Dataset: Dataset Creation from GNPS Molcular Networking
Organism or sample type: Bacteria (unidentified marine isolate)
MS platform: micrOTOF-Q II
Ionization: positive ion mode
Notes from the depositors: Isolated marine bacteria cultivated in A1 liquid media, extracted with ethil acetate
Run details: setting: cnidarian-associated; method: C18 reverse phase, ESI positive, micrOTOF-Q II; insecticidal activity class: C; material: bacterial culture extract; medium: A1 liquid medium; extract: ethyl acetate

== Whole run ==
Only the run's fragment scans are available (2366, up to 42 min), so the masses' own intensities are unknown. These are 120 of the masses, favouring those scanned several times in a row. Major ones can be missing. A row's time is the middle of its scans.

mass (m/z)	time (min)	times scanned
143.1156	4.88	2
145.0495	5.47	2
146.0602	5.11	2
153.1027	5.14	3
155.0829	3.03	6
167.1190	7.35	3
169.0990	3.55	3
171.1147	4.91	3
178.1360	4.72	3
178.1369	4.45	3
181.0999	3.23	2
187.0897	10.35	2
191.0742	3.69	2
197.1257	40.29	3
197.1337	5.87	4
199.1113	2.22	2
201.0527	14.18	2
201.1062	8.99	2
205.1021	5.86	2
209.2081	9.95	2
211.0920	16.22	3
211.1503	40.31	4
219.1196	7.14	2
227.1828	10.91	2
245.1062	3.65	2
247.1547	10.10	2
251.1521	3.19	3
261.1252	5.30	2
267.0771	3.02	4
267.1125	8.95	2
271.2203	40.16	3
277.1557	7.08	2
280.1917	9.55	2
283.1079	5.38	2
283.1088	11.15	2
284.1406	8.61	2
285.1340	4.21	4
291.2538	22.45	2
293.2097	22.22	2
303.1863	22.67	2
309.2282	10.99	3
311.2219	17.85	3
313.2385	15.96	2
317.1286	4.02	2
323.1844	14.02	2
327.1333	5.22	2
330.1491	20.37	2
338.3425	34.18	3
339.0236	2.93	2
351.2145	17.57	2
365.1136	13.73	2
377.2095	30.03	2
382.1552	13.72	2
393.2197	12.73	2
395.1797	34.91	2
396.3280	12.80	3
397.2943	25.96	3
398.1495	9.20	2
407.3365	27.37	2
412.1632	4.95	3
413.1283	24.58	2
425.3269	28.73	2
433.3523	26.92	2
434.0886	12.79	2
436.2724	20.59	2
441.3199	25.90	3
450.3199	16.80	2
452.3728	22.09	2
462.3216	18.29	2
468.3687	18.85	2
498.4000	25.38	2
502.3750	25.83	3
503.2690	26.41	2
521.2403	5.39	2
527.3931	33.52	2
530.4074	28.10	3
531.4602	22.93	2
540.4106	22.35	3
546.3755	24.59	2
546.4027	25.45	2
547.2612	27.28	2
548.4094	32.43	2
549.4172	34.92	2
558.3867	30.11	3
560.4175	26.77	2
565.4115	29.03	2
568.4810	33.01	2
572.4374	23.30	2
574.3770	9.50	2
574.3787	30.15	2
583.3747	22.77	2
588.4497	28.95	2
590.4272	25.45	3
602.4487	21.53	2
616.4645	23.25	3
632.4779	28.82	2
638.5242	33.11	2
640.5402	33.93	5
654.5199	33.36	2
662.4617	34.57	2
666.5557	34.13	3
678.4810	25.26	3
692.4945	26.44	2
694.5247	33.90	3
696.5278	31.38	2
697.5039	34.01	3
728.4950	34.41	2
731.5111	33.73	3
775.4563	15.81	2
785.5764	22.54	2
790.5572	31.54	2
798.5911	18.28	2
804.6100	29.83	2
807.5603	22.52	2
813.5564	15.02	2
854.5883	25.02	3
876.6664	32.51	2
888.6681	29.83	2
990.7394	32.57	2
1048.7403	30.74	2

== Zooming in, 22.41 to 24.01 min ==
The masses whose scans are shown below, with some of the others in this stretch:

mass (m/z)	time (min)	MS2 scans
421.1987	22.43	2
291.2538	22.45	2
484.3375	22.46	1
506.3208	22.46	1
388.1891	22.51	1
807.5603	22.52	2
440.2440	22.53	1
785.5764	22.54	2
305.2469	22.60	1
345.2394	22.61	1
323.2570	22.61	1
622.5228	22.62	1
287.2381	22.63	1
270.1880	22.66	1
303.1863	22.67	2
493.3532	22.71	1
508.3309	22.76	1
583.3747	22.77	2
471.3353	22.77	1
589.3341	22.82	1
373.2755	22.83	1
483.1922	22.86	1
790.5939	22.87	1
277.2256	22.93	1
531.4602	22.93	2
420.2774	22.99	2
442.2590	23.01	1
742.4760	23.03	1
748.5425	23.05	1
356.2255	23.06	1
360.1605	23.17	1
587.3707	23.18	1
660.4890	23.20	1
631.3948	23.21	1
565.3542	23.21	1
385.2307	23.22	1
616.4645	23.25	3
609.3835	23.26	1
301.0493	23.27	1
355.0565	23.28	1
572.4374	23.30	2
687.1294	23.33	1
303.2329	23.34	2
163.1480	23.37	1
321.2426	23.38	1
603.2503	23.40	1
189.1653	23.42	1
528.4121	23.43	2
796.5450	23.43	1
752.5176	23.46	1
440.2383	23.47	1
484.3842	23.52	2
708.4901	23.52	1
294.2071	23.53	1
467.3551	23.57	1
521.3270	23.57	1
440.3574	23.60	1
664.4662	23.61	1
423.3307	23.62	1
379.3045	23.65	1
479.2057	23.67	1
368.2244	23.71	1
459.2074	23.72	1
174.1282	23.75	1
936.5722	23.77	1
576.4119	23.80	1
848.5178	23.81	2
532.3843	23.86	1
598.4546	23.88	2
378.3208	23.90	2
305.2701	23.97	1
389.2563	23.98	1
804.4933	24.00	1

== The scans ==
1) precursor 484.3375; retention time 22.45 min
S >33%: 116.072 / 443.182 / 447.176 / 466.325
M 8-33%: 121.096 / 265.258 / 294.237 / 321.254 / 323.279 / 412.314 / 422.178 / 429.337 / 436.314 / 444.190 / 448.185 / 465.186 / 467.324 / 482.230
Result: Precursor loses H2O to 466.325. Fragments with one fitting formula: 121.096 C4H13N2O2+. No formula scored well. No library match.

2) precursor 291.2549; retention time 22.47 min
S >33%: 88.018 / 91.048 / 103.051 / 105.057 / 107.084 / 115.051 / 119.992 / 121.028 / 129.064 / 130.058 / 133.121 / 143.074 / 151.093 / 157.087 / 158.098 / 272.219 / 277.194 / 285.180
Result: No formula scored well. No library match.

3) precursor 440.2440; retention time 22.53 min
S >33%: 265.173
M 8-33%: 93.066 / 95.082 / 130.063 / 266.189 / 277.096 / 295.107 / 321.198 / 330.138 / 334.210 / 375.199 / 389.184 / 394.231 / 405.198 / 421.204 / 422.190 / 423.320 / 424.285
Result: No formula scored well. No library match.

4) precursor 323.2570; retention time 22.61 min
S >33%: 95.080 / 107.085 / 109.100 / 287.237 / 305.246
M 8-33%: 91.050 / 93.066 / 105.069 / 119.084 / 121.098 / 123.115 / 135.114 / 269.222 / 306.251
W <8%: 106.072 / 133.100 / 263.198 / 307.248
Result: Best ion formula, uncertain: C20H35O3+. Confidence 0.67.
Peak assignments: 305.246: C20H33O2+; 287.237: C20H31O+; 263.198: C17H27O2+; 133.100: C10H13+; 119.084: C9H11+; 109.100: C8H13+; 107.085: C8H11+; 105.069: C8H9+

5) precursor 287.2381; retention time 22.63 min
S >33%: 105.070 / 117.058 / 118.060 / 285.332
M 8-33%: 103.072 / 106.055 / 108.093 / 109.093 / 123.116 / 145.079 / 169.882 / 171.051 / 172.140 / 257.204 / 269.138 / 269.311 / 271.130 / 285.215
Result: Fragments with one fitting formula: 105.070 C8H9+. No formula scored well. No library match.

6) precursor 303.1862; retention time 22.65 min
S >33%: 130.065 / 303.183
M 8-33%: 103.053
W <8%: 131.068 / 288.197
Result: C21H23N2+; most likely C21H22N2 as [M+H]+. No structure assigned. This scan alone may not settle the call. Confidence 0.76.
Peak assignments: 303.183: C21H23N2+ (precursor); 130.065: C9H8N+

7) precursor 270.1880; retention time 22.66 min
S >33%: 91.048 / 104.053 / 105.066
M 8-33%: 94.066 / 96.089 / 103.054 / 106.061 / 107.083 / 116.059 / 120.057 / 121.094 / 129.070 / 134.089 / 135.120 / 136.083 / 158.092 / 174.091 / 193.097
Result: No formula scored well. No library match.

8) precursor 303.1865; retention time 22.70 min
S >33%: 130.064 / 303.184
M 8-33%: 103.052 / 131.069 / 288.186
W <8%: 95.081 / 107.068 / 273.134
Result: C21H23N2+; most likely C21H22N2 as [M+H]+. No structure assigned. Confidence 0.81. Likely class: Indoles and derivatives.
Peak assignments: 130.064: C9H8N+

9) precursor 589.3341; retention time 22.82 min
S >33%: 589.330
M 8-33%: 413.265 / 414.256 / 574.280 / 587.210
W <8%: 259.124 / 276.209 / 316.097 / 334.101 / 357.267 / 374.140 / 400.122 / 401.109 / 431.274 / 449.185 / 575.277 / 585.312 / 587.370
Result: No formula scored well. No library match.

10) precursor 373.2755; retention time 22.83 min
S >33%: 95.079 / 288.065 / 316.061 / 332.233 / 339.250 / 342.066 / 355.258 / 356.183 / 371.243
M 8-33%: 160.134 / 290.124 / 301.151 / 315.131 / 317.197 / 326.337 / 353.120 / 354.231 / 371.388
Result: Best ion formula, uncertain: C24H37O3+. Much of the strong signal is not assigned to this ion.

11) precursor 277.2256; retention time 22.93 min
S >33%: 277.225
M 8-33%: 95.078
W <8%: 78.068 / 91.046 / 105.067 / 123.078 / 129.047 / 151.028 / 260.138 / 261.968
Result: The ion is C15H30N2NaO+. This ion alone may not settle the call.

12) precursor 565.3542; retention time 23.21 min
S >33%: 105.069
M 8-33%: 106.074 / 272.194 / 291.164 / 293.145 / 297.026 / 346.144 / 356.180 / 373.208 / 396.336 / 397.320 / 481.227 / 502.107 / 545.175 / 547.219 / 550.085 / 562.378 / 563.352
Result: Fragments with one fitting formula: 105.069 C8H9+. No formula scored well. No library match.

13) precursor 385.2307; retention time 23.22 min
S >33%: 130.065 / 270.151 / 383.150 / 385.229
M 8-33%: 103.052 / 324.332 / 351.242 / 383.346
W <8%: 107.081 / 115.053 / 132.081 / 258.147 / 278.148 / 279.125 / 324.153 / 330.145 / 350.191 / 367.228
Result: Fragments with one fitting formula: 132.081 C9H10N+, 130.065 C9H8N+, 107.081 C3H11N2O2+. Possible markers: 130.065 (indole methylene). No formula scored well. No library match.

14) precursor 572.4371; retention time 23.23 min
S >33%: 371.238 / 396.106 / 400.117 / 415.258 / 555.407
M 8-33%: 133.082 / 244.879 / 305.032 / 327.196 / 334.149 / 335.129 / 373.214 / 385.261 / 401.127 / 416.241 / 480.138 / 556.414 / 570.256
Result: Best ion formula, uncertain: C28H62NO10+. This scan alone may not settle the call. Much of the strong signal is not assigned to this ion.

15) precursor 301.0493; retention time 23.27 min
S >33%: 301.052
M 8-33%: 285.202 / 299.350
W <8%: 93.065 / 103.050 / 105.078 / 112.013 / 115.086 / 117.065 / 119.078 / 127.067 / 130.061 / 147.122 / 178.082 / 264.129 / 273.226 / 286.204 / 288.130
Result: Fragments with one fitting formula: 117.065 C4H9N2O2+, 115.086 C5H11N2O+, 103.050 C3H7N2O2+. No formula scored well. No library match.

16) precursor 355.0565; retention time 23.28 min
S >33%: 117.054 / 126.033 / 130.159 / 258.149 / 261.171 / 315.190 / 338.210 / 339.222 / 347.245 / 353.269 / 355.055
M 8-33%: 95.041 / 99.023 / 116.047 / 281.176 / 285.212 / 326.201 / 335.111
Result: Fragments with one fitting formula: 130.159 C8H20N+, 117.054 C5H9O3+. No formula scored well. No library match.

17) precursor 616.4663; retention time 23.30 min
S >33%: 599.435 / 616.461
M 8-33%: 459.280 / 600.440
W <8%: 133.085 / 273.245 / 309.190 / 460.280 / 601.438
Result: Tentatively CCCCCCCCCCOCCOCCOCCOCCOCCOCCOCCOCCOCCOCCO or a related isomer (C30H62O11, [M+NH4]+). Confidence 0.51. Likely class: Organooxygen compounds.
Peak assignments: 616.461: C30H66NO11+ (precursor); 599.435: C30H63O11+; 459.280: C20H43O11+; 309.190: C14H29O7+; 133.085: C6H13O3+

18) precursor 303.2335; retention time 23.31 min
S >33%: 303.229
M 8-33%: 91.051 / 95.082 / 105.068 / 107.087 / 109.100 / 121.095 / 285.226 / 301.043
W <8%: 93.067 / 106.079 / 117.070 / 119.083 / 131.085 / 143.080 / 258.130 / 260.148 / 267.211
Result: The ion is C20H31O2+.

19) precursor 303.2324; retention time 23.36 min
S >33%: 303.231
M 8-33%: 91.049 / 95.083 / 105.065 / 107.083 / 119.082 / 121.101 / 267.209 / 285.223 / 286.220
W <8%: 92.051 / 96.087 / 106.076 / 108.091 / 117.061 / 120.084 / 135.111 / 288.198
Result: The ion is C20H31O2+.

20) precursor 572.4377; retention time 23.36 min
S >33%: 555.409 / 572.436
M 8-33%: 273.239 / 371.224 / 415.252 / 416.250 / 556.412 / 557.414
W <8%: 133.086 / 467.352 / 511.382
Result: C28H62NO10+; most likely C28H58O10 as [M+NH4]+. No structure assigned. Confidence 0.85. Likely class: Organooxygen compounds.
Peak assignments: 572.436: C28H62NO10+ (precursor); 555.409: C28H59O10+; 511.382: C26H55O9+; 415.252: C18H39O10+; 371.224: C16H35O9+; 133.086: C6H13O3+
Structure candidates for C28H58O10 [M+NH4]+, most likely first: CCCCCCCCCCOCCOCCOCCOCCOCCOCCOCCOCCOCCO 0.49; CC(C)CCCCCCCOCCOCCOCCOCCOCCOCCOCCOCCOCCO 0.04; none of these 0.47

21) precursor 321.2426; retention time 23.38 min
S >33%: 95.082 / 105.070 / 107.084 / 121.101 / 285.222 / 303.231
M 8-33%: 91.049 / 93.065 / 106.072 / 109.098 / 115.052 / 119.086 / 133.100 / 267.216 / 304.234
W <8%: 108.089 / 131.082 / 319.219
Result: The ion is C20H33O3+. Confidence 1.00.
Peak assignments: 303.231: C20H31O2+; 285.222: C20H29O+; 133.100: C10H13+; 121.101: C9H13+; 105.070: C8H9+

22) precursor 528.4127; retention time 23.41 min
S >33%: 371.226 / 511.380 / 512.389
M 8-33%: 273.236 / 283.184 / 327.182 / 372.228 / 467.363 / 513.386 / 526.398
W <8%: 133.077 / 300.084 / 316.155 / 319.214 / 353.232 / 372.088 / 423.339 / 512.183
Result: C26H58NO9+; most likely C26H54O9 as [M+NH4]+. No structure assigned. Confidence 0.93. Likely class: Organooxygen compounds. This scan alone may not settle the call.
Peak assignments: 511.380: C26H55O9+; 371.226: C16H35O9+
Structure candidates for C26H54O9 [M+NH4]+, most likely first: CCCCCCCCCCOCCOCCOCCOCCOCCOCCOCCOCCO 0.43; CC(C)CCCCCCCOCCOCCOCCOCCOCCOCCOCCOCCO 0.04; CCCCCC(CCC)COCCOCCOCCOCCOCCOCCOCCOCCO 0.04; none of these 0.49

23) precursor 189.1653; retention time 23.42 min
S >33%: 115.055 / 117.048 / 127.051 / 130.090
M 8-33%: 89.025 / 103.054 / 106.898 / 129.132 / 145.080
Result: Precursor loses C3H9N to 130.090. Fragments with one fitting formula: 103.054 C8H7+. No formula scored well. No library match.

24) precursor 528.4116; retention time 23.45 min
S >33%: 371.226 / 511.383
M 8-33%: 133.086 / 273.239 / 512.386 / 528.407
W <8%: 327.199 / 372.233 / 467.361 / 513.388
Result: C26H58NO9+; most likely C26H54O9 as [M+NH4]+. No structure assigned. Confidence 0.97. Likely class: Organooxygen compounds.
Peak assignments: 528.407: C26H58NO9+ (precursor); 511.383: C26H55O9+; 371.226: C16H35O9+; 327.199: C14H31O8+; 273.239: C16H33O3+; 133.086: C6H13O3+
Structure candidates for C26H54O9 [M+NH4]+, most likely first: CCCCCCCCCCOCCOCCOCCOCCOCCOCCOCCOCCO 0.48; CC(C)CCCCCCCOCCOCCOCCOCCOCCOCCOCCOCCO 0.05; CCCCCC(CCC)COCCOCCOCCOCCOCCOCCOCCOCCO 0.04; none of these 0.43

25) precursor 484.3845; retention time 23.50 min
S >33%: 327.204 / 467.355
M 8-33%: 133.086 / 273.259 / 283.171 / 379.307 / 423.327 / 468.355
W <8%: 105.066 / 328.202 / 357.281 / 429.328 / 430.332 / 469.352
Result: Best ion formula, uncertain: C24H54NO8+. This scan alone may not settle the call. Confidence 0.50.
Peak assignments: 467.355: C24H51O8+; 423.327: C22H47O7+; 379.307: C23H41NO3+•; 133.086: C6H13O3+
Structure candidates for C24H50O8 [M+NH4]+, most likely first: CCCCCCCCCCOCCOCCOCCOCCOCCOCCOCCO 0.26; CC(C)CCCCCCCOCCOCCOCCOCCOCCOCCOCCO 0.03; none of these 0.71

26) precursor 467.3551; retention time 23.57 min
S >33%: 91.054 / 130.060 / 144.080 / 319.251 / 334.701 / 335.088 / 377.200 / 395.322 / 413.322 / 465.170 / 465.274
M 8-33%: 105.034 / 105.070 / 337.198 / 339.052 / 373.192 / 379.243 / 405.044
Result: Fragments with one fitting formula: 144.080 C10H10N+, 105.070 C8H9+, 91.054 C7H7+. Possible markers: 91.054 (benzyl or tropylium). No formula scored well. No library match.

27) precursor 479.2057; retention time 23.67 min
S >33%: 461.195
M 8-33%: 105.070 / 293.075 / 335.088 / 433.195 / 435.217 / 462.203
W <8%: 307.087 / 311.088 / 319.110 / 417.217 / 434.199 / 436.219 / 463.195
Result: Best ion formula, uncertain: C26H32NaO7+.

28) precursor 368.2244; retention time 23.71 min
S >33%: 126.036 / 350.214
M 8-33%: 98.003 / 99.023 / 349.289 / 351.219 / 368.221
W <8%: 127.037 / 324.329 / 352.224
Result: Candidate ion formulas, none certain: C20H34NO3S+, score 0.20. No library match.

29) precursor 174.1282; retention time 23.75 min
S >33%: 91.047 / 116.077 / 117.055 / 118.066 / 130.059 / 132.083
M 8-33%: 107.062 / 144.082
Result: The ion is C12H16N+. Much of the strong signal is not assigned to this ion.

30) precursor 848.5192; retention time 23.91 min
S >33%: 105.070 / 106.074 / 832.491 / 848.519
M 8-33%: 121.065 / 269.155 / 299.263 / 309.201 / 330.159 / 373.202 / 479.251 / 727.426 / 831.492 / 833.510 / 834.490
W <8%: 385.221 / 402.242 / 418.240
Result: Fragments with one fitting formula: 121.065 C8H9O+, 105.070 C8H9+. No formula scored well. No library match.

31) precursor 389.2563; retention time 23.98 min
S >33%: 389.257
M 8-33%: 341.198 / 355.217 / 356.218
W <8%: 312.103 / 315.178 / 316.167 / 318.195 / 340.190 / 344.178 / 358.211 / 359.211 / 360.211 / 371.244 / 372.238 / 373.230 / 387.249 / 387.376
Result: Precursor loses H2O to 371.244, CH5N to 358.211. No formula scored well. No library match.

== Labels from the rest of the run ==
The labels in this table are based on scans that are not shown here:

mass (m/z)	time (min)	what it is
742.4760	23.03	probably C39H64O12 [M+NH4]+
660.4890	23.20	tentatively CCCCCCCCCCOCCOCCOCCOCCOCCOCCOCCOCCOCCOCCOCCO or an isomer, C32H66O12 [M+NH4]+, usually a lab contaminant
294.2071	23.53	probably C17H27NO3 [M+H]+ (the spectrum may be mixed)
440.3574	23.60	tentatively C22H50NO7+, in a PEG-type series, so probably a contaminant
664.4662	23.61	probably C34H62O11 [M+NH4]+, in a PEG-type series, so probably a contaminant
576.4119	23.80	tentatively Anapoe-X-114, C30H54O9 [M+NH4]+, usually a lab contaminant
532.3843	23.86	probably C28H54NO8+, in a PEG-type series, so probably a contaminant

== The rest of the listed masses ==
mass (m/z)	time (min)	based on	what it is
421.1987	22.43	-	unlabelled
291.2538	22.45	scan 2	unlabelled
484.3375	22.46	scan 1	unlabelled
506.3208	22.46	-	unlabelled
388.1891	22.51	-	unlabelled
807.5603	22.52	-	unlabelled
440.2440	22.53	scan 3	unlabelled
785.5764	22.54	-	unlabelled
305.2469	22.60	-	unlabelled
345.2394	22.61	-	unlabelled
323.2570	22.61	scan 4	tentatively C20H35O3+
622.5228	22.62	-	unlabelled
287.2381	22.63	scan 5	unlabelled
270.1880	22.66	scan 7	unlabelled
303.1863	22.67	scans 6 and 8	probably C21H22N2 [M+H]+
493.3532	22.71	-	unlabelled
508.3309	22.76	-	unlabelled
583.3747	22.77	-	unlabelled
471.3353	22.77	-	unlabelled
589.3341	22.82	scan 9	unlabelled
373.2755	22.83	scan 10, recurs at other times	tentatively C24H37O3+ (the spectrum may be mixed) (perhaps background, or a peak's tail)
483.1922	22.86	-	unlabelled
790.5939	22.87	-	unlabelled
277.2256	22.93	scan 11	probably C15H30N2NaO+
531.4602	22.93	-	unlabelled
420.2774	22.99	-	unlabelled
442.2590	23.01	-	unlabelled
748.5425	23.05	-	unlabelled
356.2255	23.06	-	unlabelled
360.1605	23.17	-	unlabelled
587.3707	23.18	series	probably an ethoxylated polymer, one of a series 44.026 Da apart in neutral mass
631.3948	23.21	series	probably an ethoxylated polymer, one of a series 44.026 Da apart in neutral mass
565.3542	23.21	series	probably an ethoxylated polymer, one of a series 44.026 Da apart in neutral mass
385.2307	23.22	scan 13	unlabelled
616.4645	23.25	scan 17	tentatively CCCCCCCCCCOCCOCCOCCOCCOCCOCCOCCOCCOCCOCCO or an isomer, C30H62O11 [M+NH4]+, usually a lab contaminant
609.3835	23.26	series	probably an ethoxylated polymer, one of a series 44.026 Da apart in neutral mass
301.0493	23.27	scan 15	unlabelled
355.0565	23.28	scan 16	unlabelled
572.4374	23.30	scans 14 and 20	probably C28H58O10 [M+NH4]+, in a PEG-type series, so probably a contaminant
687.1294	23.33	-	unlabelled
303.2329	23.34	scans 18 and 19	probably C20H31O2+
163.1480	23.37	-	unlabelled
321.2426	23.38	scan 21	C20H33O3+
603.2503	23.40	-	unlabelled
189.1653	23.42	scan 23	unlabelled
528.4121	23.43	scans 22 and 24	probably C26H54O9 [M+NH4]+, in a PEG-type series, so probably a contaminant
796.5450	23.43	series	probably an ethoxylated polymer, one of a series 44.026 Da apart in neutral mass
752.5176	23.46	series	probably an ethoxylated polymer, one of a series 44.026 Da apart in neutral mass
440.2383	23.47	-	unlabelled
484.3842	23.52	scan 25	tentatively C24H54NO8+, in a PEG-type series, so probably a contaminant
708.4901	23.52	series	probably an ethoxylated polymer, one of a series 44.026 Da apart in neutral mass
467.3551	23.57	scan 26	unlabelled
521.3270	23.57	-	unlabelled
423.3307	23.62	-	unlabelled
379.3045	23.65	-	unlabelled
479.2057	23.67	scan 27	tentatively C26H32NaO7+
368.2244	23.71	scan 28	unlabelled
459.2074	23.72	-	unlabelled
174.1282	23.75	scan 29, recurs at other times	probably C12H16N+ (the spectrum may be mixed) (perhaps background, or a peak's tail)
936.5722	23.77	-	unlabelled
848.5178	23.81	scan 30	unlabelled
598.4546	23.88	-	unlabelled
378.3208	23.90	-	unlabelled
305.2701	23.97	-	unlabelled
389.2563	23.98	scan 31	unlabelled
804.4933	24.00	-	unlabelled